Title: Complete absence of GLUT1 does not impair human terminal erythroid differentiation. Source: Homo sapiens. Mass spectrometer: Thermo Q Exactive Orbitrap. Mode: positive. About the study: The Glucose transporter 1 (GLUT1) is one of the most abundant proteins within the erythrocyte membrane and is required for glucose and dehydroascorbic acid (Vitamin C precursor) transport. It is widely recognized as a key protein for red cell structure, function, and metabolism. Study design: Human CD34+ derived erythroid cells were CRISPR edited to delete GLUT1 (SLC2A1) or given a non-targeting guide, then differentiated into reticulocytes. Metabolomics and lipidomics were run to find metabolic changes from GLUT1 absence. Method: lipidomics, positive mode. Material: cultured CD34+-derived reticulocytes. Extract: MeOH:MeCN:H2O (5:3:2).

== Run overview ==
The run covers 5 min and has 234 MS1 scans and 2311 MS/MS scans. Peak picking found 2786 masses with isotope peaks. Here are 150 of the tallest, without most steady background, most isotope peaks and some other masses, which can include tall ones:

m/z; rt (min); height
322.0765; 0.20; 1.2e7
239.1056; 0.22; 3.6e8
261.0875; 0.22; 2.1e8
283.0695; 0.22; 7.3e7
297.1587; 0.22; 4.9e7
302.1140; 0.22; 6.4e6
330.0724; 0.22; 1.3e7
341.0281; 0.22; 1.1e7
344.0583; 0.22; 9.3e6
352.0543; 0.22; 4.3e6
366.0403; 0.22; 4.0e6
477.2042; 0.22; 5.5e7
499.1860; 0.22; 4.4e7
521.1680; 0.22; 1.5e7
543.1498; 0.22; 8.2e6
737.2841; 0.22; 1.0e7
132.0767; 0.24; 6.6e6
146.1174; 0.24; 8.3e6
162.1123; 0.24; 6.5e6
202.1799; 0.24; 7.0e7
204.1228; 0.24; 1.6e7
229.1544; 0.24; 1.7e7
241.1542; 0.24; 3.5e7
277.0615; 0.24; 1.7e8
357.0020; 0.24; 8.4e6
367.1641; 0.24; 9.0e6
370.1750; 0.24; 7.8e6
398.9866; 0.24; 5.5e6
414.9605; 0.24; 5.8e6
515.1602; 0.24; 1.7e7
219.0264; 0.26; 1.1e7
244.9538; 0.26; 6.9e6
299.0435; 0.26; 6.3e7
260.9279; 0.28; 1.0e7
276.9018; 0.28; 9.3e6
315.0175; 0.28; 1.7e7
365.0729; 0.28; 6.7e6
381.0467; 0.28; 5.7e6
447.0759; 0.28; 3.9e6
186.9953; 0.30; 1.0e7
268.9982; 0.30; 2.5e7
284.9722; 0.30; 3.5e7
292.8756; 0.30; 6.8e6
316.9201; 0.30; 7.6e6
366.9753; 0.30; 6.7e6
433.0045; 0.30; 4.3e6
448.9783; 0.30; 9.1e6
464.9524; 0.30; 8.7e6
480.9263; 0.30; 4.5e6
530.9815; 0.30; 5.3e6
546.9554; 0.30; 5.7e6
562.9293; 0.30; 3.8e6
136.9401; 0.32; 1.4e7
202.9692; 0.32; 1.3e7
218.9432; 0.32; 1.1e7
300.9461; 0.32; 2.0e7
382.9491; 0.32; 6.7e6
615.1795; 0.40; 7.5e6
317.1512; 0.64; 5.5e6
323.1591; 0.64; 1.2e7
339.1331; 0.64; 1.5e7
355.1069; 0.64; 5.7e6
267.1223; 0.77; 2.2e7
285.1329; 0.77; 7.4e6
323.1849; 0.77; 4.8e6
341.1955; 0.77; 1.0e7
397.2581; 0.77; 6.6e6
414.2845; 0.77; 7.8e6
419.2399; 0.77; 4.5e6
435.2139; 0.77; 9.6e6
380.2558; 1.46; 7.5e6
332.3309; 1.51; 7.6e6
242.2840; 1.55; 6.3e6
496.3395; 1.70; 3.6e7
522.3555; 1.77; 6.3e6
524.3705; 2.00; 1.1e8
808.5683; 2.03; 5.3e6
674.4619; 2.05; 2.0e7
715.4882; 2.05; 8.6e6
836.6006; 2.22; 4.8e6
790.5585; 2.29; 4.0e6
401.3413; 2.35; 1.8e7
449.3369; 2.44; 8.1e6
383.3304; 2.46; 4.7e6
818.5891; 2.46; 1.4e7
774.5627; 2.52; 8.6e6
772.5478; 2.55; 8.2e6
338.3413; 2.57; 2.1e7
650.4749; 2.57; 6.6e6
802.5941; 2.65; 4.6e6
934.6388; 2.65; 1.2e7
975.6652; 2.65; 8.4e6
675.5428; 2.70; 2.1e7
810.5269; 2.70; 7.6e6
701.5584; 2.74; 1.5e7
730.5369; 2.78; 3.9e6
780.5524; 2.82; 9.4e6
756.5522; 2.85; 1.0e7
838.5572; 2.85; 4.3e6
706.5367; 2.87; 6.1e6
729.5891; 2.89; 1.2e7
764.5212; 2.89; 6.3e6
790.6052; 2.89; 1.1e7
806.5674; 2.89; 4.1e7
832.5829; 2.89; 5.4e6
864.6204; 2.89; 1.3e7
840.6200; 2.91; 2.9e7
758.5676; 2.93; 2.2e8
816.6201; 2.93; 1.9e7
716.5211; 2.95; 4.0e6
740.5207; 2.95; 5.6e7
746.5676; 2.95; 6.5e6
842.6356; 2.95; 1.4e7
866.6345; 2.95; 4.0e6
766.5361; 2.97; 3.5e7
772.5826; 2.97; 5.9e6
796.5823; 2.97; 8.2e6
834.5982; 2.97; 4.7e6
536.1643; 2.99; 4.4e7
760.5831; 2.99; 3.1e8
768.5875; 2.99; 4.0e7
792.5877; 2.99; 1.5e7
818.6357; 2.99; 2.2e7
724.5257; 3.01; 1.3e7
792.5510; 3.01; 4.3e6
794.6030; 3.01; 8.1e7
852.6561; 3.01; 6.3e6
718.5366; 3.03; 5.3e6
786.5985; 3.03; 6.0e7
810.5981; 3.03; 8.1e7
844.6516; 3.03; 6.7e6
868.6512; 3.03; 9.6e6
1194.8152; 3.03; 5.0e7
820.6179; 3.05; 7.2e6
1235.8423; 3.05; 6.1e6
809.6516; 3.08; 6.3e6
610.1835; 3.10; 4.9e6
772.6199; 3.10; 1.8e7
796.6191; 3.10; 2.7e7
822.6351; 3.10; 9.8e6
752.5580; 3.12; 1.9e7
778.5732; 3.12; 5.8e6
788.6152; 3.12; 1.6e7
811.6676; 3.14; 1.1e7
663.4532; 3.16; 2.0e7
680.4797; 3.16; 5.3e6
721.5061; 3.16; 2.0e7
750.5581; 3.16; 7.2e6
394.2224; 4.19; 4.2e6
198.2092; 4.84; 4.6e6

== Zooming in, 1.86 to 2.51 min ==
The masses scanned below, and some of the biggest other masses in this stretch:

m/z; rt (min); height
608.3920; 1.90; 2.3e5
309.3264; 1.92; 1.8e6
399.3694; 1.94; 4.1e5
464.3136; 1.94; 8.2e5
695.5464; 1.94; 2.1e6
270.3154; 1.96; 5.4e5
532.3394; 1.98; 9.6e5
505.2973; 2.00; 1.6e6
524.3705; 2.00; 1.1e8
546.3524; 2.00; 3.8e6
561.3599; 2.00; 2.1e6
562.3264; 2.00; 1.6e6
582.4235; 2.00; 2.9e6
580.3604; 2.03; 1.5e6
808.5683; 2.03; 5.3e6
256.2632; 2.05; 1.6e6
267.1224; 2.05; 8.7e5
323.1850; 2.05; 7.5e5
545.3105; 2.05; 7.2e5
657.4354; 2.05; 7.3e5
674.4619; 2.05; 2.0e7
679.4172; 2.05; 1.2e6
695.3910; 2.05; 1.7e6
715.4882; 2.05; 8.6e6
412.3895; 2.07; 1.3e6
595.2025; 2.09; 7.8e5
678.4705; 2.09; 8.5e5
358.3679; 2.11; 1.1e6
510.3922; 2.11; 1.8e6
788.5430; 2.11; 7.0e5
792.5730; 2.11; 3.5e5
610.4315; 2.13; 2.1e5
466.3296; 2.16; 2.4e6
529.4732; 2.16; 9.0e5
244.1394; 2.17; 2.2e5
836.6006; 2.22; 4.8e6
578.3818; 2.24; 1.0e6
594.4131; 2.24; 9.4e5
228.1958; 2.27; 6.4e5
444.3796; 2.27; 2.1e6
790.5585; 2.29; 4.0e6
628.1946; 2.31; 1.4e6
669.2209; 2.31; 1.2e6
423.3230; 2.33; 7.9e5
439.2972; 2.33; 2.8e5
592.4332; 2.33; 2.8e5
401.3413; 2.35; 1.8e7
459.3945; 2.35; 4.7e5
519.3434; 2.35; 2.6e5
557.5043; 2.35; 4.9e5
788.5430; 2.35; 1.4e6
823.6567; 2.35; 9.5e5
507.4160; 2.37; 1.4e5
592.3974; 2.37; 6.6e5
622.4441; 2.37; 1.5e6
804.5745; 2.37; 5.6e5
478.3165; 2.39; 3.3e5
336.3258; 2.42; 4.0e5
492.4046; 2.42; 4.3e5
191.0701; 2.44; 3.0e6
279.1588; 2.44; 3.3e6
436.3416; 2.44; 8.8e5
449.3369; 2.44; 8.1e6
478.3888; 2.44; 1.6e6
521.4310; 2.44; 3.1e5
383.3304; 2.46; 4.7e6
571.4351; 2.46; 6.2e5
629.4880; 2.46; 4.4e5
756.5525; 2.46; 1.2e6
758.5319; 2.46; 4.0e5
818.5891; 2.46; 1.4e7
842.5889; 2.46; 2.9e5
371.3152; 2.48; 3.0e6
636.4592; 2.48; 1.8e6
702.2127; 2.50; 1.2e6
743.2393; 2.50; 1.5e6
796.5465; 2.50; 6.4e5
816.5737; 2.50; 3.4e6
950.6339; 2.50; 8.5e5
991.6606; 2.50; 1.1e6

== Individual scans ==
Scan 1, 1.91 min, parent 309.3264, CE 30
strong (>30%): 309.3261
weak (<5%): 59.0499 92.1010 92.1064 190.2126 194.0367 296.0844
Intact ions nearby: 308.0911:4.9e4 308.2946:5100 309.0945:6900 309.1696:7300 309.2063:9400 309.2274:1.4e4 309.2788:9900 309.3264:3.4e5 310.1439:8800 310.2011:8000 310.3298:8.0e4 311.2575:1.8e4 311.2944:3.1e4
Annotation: Tentative composition C20H41N2+. This ion alone may not settle the call.

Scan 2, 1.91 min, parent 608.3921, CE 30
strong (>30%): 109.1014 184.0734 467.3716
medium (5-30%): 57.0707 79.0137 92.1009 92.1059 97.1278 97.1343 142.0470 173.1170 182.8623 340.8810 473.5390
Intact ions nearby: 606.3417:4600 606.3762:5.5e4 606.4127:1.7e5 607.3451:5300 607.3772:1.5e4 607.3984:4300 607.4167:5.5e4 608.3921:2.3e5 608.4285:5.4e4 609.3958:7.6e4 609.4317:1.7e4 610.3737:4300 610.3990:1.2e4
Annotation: Ion formula C30H59NO9P+; adduct and structure open. This scan alone may not settle the call.

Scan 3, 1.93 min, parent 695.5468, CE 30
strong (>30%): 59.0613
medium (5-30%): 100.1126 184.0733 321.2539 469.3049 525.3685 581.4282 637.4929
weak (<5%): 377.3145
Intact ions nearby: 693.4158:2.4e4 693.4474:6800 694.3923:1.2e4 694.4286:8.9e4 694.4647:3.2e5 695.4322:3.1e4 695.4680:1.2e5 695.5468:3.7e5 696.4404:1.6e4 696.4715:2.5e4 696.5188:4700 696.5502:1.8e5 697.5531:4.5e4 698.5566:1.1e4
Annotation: No confident match or formula.

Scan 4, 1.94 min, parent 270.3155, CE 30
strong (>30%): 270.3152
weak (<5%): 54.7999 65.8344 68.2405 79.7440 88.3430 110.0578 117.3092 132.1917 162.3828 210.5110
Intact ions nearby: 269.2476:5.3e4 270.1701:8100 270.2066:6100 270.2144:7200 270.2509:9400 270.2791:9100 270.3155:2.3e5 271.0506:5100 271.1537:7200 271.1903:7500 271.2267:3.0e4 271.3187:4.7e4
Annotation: Tentative composition C18H40N+. This scan alone may not settle the call.

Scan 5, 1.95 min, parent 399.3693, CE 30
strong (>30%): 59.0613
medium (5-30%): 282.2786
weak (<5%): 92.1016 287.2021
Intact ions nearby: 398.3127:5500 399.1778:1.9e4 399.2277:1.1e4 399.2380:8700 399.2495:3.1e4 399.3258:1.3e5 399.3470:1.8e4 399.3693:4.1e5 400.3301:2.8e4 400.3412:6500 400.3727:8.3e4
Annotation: Candidate ion formulas, none certain: C22H47N4O2+ 0.62. Top candidate: [M+H]+ of C22H46N4O2.

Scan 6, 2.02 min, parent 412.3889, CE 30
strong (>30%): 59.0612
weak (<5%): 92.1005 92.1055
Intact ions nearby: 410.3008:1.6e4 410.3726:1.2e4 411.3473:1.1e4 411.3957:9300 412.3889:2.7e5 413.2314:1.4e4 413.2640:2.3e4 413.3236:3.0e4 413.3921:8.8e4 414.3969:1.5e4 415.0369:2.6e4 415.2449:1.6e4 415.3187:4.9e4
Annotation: Candidate ion formulas, none certain: C24H50N3O2+ 0.28.

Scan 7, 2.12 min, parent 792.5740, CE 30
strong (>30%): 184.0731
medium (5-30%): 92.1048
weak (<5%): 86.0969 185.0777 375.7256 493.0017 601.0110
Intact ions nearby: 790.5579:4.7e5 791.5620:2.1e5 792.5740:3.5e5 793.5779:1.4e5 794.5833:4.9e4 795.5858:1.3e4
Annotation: Probably PC 34:1;O2, C42H82NO10P, as [M+H]+. Estimated probability 0.89.
Peak formulas, by exact mass:
86.0969: C5H12N+
184.0731: C5H15NO4P+

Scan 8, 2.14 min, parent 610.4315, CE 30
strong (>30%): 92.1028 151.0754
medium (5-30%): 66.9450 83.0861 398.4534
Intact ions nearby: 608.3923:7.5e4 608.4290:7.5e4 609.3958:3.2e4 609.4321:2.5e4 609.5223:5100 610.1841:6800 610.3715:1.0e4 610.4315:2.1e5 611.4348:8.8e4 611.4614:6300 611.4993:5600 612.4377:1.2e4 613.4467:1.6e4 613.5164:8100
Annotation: Tentative composition C34H60NO8+. Estimated probability 0.51. Likely class: Prenol lipids.
Peak formulas, by exact mass:
83.0861: C6H11+
151.0754: C9H11O2+

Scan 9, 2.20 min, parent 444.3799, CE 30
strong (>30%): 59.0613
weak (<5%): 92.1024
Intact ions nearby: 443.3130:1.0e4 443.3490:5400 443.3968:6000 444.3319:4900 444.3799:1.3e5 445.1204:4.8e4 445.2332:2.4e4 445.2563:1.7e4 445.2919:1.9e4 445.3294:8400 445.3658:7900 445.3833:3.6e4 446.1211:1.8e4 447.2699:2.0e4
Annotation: Candidate ion formulas, none certain: C24H50N3O4+ 0.50. Top candidate: [M+H]+ of C24H49N3O4.

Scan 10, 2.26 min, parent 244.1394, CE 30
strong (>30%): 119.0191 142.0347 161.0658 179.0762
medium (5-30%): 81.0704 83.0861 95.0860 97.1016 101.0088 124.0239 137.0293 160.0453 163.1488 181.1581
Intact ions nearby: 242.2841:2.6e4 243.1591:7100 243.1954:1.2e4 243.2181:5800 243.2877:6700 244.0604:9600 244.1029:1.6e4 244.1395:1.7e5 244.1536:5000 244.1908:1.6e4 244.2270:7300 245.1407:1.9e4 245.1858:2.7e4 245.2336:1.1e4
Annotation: Not annotated.

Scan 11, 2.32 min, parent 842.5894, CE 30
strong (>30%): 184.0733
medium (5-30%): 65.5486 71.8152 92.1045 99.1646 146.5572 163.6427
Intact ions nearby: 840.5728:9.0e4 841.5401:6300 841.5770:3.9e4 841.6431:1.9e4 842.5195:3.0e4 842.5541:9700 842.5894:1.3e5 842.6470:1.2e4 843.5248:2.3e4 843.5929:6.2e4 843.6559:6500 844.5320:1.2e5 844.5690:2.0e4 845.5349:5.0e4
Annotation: C46H85NO10P+; most likely C46H84NO10P as [M+H]+. No structure assigned. This scan alone may not settle the call. Estimated probability 0.76.
Peak formulas, by exact mass:
184.0733: C5H15NO4P+

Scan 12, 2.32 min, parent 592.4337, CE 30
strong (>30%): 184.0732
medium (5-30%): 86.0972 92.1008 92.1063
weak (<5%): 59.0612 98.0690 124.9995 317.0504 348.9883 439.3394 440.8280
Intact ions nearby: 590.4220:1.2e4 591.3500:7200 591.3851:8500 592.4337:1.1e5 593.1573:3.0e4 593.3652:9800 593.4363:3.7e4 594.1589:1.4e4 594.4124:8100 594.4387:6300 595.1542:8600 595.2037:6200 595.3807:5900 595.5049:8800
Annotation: C31H63NO7P+; most likely C31H62NO7P as [M+H]+. No structure assigned. Estimated probability 0.94. Likely class: Glycerophospholipids.
Peak formulas, by exact mass:
86.0972: C5H12N+
184.0732: C5H15NO4P+

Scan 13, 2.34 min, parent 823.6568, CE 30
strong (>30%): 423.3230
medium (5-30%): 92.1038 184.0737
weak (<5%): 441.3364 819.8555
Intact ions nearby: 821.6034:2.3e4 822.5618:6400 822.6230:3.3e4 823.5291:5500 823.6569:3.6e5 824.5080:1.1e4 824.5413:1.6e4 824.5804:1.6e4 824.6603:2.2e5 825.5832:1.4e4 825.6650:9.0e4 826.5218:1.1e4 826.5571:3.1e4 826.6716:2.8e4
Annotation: Tentative composition C54H88NaO4+. Estimated probability 0.81.
Peak formulas, by exact mass:
423.3230: C27H44NaO2+

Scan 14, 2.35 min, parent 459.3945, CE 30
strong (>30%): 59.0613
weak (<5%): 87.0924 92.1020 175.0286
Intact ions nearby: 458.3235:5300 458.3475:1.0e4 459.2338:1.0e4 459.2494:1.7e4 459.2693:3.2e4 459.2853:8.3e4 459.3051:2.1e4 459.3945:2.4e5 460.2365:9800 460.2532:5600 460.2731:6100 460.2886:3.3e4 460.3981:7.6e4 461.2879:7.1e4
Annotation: Candidate ion formulas, none certain: C29H51N2O2+ 0.81. Top candidate: [M+H]+ of C29H50N2O2.

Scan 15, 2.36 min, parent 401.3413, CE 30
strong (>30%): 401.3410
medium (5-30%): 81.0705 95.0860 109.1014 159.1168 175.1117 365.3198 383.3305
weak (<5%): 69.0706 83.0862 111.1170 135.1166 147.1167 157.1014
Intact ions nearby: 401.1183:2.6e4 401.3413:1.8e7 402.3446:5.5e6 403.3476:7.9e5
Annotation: Neutral formula C27H44O2 ([M+H]+); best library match 7-Oxocholesterol, SMILES CC(C)CCCC(C)C1CCC2C3C(=O)C=C4CC(O)CCC4(C)C3CCC12C.
Peak formulas, by exact mass:
69.0706: C5H9+
81.0705: C6H9+
83.0862: C6H11+
95.0860: C7H11+
109.1014: C8H13+
135.1166: C10H15+
147.1167: C11H15+
157.1014: C12H13+
159.1168: C12H15+
175.1117: C12H15O+
383.3305: C27H43O+
401.3410: C27H45O2+ (precursor)

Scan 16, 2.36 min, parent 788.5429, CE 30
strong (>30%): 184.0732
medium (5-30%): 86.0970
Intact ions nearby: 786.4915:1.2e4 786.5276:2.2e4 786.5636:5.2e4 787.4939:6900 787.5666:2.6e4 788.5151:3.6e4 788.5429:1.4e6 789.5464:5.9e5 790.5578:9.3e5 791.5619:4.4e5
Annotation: Probably PS 36:2, C42H78NO10P, as [M+H]+. Estimated probability 0.84.
Peak formulas, by exact mass:
86.0970: C5H12N+
184.0732: C5H15NO4P+

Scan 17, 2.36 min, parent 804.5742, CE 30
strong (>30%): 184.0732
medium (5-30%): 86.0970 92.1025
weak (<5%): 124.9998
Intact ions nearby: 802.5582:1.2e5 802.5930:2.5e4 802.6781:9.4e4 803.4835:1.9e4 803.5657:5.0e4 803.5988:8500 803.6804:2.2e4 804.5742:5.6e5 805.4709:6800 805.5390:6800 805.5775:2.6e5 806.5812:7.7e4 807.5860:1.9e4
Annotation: Tentative composition C43H83NO10P+. Estimated probability 0.63.
Peak formulas, by exact mass:
86.0970: C5H12N+
124.9998: C2H6O4P+
184.0732: C5H15NO4P+

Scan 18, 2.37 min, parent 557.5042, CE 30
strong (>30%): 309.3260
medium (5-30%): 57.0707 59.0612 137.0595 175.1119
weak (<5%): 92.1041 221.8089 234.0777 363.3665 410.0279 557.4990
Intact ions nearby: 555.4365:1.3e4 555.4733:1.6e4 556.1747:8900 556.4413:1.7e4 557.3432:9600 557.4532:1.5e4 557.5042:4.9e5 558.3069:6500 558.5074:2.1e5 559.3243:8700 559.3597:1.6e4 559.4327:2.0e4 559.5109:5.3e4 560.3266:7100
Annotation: Unknown.

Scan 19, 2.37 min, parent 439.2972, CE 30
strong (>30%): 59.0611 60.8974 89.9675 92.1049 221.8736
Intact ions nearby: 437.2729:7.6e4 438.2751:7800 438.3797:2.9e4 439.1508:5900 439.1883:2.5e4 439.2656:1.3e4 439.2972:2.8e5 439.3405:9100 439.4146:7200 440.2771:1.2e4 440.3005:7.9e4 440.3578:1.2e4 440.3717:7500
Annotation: Appears at about the same time as scan 15, and together they fit one molecule, C27H44O2, as [M+H]+ there and [M+K]+ here. That would make the ion C27H44KO2+.

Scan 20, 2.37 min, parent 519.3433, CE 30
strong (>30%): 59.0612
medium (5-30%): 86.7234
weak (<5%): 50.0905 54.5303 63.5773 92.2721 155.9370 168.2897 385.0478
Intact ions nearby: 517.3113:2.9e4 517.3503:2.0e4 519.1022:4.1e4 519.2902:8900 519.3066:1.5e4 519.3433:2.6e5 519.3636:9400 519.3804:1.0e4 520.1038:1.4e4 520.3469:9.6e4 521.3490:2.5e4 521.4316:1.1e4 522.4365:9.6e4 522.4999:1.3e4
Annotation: Tentative composition C29H47N2O6+. This ion alone may not settle the call. Estimated probability 0.75.
Peak formulas, by exact mass:
59.0612: C2H7N2+

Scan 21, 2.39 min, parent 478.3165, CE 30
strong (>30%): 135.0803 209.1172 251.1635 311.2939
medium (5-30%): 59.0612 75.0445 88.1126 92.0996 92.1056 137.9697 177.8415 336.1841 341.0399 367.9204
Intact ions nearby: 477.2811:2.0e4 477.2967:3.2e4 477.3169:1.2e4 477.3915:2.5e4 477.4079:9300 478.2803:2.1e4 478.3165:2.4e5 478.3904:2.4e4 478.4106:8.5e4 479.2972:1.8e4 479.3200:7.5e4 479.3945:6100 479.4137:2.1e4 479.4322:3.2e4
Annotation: Tentative composition C27H44NO6+. This scan alone may not settle the call. Estimated probability 0.80.
Peak formulas, by exact mass:
75.0445: C3H7O2+
135.0803: C9H11O+
209.1172: C12H17O3+

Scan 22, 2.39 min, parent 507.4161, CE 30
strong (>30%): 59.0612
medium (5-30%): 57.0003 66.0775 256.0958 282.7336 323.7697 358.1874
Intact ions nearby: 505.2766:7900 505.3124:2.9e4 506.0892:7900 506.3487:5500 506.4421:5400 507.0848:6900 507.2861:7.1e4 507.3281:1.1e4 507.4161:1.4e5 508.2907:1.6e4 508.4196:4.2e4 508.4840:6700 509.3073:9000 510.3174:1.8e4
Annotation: Candidate ion formulas, none certain: C30H55N2O4+ 0.23.

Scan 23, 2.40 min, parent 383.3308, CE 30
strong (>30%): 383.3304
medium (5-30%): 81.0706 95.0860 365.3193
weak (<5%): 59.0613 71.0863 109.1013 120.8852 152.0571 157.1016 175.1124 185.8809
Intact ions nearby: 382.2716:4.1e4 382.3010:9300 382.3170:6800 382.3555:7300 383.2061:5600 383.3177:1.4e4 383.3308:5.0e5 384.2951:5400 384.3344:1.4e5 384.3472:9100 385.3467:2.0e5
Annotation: C27H43O+; most likely C27H42O as [M+H]+. No structure assigned. Estimated probability 0.79.
Structure candidates, most likely first:
3,5-cholestadien-7-one, CC(C)CCCC(C)C1CCC2C3C(=O)C=C4C=CCCC4(C)C3CCC12C as [M+H]+ (42%)
7-Oxocholesterol, CC(C)CCCC(C)C1CCC2C3C(=O)C=C4CC(O)CCC4(C)C3CCC12C as [M+H-H2O]+ (10%)
CC(C)CCCC(C)C1CCC2C3C(C=O)=C4C=CCCC4(C)C3CCC12C as [M+H]+ (8%)
none of these (40%)
Peak formulas, by exact mass:
71.0863: C5H11+
81.0706: C6H9+
95.0860: C7H11+
109.1013: C8H13+
157.1016: C12H13+
175.1124: C12H15O+
383.3304: C27H43O+ (precursor)

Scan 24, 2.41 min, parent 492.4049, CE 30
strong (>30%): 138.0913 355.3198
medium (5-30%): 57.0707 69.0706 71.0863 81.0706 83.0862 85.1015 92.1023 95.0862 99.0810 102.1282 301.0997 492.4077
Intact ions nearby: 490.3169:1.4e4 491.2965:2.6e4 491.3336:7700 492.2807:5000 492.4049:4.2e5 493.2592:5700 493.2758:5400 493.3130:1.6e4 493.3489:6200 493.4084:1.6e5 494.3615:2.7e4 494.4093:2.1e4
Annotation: Tentative composition C30H54NO4+. Estimated probability 0.54.
Peak formulas, by exact mass:
57.0707: C4H9+
69.0706: C5H9+
71.0863: C5H11+
81.0706: C6H9+
83.0862: C6H11+
85.1015: C6H13+
95.0862: C7H11+
99.0810: C6H11O+
102.1282: C6H16N+
138.0913: C8H12NO+
492.4077: C30H54NO4+ (precursor)

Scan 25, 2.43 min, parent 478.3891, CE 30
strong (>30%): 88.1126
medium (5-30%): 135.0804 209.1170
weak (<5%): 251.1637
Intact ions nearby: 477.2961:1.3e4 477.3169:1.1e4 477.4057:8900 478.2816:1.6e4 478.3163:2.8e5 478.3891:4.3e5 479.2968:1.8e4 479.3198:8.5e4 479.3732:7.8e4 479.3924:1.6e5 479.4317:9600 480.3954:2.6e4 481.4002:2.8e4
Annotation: Tentative composition C29H52NO4+. Estimated probability 0.65. Likely class: Steroids and steroid derivatives.
Peak formulas, by exact mass:
88.1126: C5H14N+
135.0804: C9H11O+
209.1170: C12H17O3+

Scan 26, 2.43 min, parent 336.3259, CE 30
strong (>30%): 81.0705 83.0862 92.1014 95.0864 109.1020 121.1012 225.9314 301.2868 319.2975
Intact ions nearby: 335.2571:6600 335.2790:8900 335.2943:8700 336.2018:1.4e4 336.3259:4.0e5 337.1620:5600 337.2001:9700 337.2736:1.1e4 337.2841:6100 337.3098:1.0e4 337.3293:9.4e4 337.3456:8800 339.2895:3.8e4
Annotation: Tentative composition C22H42NO+. Estimated probability 0.71.
Peak formulas, by exact mass:
81.0705: C6H9+
83.0862: C6H11+
95.0864: C7H11+
109.1020: C8H13+
121.1012: C9H13+

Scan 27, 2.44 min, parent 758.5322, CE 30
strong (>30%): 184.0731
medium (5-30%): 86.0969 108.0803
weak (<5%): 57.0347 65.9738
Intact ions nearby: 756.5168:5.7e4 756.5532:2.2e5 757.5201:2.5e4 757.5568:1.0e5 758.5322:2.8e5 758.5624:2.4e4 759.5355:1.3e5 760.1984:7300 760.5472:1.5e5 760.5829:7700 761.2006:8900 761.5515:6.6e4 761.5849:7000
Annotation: Tentative composition C41H77NO9P+.
Peak formulas, by exact mass:
57.0347: C3H5O+
86.0969: C5H12N+
108.0803: C7H10N+
184.0731: C5H15NO4P+

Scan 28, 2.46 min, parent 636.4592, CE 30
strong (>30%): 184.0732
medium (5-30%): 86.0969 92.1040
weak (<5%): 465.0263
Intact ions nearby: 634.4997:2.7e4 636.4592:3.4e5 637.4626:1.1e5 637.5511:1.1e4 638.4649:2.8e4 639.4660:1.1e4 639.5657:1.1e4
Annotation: Probably PC 25:0, C33H66NO8P, as [M+H]+. Estimated probability 0.75.
Peak formulas, by exact mass:
86.0969: C5H12N+
184.0732: C5H15NO4P+

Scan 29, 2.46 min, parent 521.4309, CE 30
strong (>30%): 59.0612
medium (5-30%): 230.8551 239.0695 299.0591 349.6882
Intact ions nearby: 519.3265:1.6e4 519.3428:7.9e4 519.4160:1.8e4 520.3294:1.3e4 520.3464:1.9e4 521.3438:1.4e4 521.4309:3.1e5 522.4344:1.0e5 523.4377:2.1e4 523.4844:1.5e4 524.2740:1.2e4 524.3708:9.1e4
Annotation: Candidate ion formulas, none certain: C31H57N2O4+ 0.23.

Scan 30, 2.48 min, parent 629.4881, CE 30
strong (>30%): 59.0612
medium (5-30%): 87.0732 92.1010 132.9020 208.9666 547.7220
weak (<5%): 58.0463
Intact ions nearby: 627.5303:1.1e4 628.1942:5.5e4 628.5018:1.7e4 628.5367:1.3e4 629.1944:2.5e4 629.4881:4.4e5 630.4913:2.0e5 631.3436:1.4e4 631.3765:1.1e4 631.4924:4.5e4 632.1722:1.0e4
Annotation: Candidate ion formulas, none certain: C38H65N2O5+ 0.12.

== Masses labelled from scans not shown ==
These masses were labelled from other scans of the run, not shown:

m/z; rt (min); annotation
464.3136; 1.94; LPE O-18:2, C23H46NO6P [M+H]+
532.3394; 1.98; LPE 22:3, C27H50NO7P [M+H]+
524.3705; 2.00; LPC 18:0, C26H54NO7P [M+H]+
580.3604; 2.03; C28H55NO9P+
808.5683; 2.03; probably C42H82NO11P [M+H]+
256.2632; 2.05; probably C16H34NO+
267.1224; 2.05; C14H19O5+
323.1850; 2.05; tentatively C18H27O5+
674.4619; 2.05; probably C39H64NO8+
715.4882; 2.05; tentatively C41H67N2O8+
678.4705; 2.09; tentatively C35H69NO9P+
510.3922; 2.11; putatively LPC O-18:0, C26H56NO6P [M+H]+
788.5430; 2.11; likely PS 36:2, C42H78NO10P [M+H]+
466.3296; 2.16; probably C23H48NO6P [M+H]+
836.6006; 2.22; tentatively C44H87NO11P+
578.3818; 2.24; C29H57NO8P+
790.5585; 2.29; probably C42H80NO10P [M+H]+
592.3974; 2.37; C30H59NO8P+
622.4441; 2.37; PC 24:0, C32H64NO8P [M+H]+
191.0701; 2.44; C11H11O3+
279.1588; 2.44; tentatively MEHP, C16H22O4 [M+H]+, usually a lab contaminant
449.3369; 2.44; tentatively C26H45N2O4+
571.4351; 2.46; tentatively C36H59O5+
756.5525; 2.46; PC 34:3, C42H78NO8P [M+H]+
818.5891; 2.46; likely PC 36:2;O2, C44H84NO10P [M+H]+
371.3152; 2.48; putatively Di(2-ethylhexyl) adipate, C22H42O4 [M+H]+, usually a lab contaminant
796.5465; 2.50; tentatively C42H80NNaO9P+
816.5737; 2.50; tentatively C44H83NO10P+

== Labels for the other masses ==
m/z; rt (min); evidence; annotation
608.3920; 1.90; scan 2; probably C30H59NO9P+
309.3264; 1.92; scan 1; tentatively C20H41N2+
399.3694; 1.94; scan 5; unassigned
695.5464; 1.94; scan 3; unassigned
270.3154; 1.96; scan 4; tentatively C18H40N+
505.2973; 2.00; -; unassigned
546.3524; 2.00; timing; probably [M+Na]+ of the molecule that gives 524.3705 (LPC 18:0)
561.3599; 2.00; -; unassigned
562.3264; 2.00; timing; probably [M+K]+ of the molecule that gives 524.3705 (LPC 18:0)
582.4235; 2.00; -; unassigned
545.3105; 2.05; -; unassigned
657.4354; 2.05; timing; probably [M+H]+ of the molecule that gives 674.4619 (C39H60O8)
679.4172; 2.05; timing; probably [M+Na]+ of the molecule that gives 674.4619 (C39H60O8)
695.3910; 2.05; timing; probably [M+K]+ of the molecule that gives 674.4619 (C39H60O8)
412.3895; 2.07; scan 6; unassigned
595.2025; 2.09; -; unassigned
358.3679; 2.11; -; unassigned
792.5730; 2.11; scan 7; likely PC 34:1;O2, C42H82NO10P [M+H]+
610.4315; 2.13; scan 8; tentatively C34H60NO8+
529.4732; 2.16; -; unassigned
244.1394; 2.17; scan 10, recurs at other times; unassigned (perhaps background, or a peak's tail)
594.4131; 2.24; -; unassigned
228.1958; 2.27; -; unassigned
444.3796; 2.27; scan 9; unassigned
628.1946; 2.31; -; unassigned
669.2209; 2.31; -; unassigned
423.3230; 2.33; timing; probably [M+Na]+ of the molecule that gives 401.3413 (putatively 7-Oxocholesterol)
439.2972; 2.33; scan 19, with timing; probably [M+K]+ of the molecule that gives 401.3413 (putatively 7-Oxocholesterol)
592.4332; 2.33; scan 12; probably C31H62NO7P [M+H]+
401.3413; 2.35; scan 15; putatively 7-Oxocholesterol, C27H44O2 [M+H]+
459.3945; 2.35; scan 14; unassigned
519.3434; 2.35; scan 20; tentatively C29H47N2O6+
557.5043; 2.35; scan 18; unassigned
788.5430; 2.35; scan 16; likely PS 36:2, C42H78NO10P [M+H]+
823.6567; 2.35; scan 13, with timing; probably [2M+Na]+ of the molecule that gives 401.3413 (putatively 7-Oxocholesterol)
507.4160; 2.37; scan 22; unassigned
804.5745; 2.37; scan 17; tentatively C43H83NO10P+
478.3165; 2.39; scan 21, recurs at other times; tentatively C27H44NO6+ (perhaps background, or a peak's tail)
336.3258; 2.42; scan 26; tentatively C22H42NO+
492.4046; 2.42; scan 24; tentatively C30H54NO4+
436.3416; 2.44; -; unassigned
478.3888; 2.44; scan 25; tentatively C29H52NO4+
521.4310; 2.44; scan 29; unassigned
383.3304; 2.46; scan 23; probably C27H42O [M+H]+
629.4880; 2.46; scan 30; unassigned
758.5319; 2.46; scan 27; tentatively C41H77NO9P+
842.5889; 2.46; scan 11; probably C46H84NO10P [M+H]+
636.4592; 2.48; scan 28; likely PC 25:0, C33H66NO8P [M+H]+
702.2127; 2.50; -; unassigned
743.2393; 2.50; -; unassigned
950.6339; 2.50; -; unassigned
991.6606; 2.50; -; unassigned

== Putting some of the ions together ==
- At 2.00 min, 3 masses probably come from one molecule, LPC 18:0 (C26H54NO7P): 524.3705 [M+H]+, 546.3524 [M+Na]+ and 562.3264 [M+K]+.
- At 2.05 min, 4 masses probably come from one molecule, C39H60O8: 674.4619 [M+NH4]+, 657.4354 [M+H]+, 679.4172 [M+Na]+ and 695.3910 [M+K]+.
- At 2.35 min, 4 masses probably come from one molecule, putatively 7-Oxocholesterol (C27H44O2): 401.3413 [M+H]+, 423.3230 [M+Na]+, 439.2972 [M+K]+ and 823.6567 [2M+Na]+.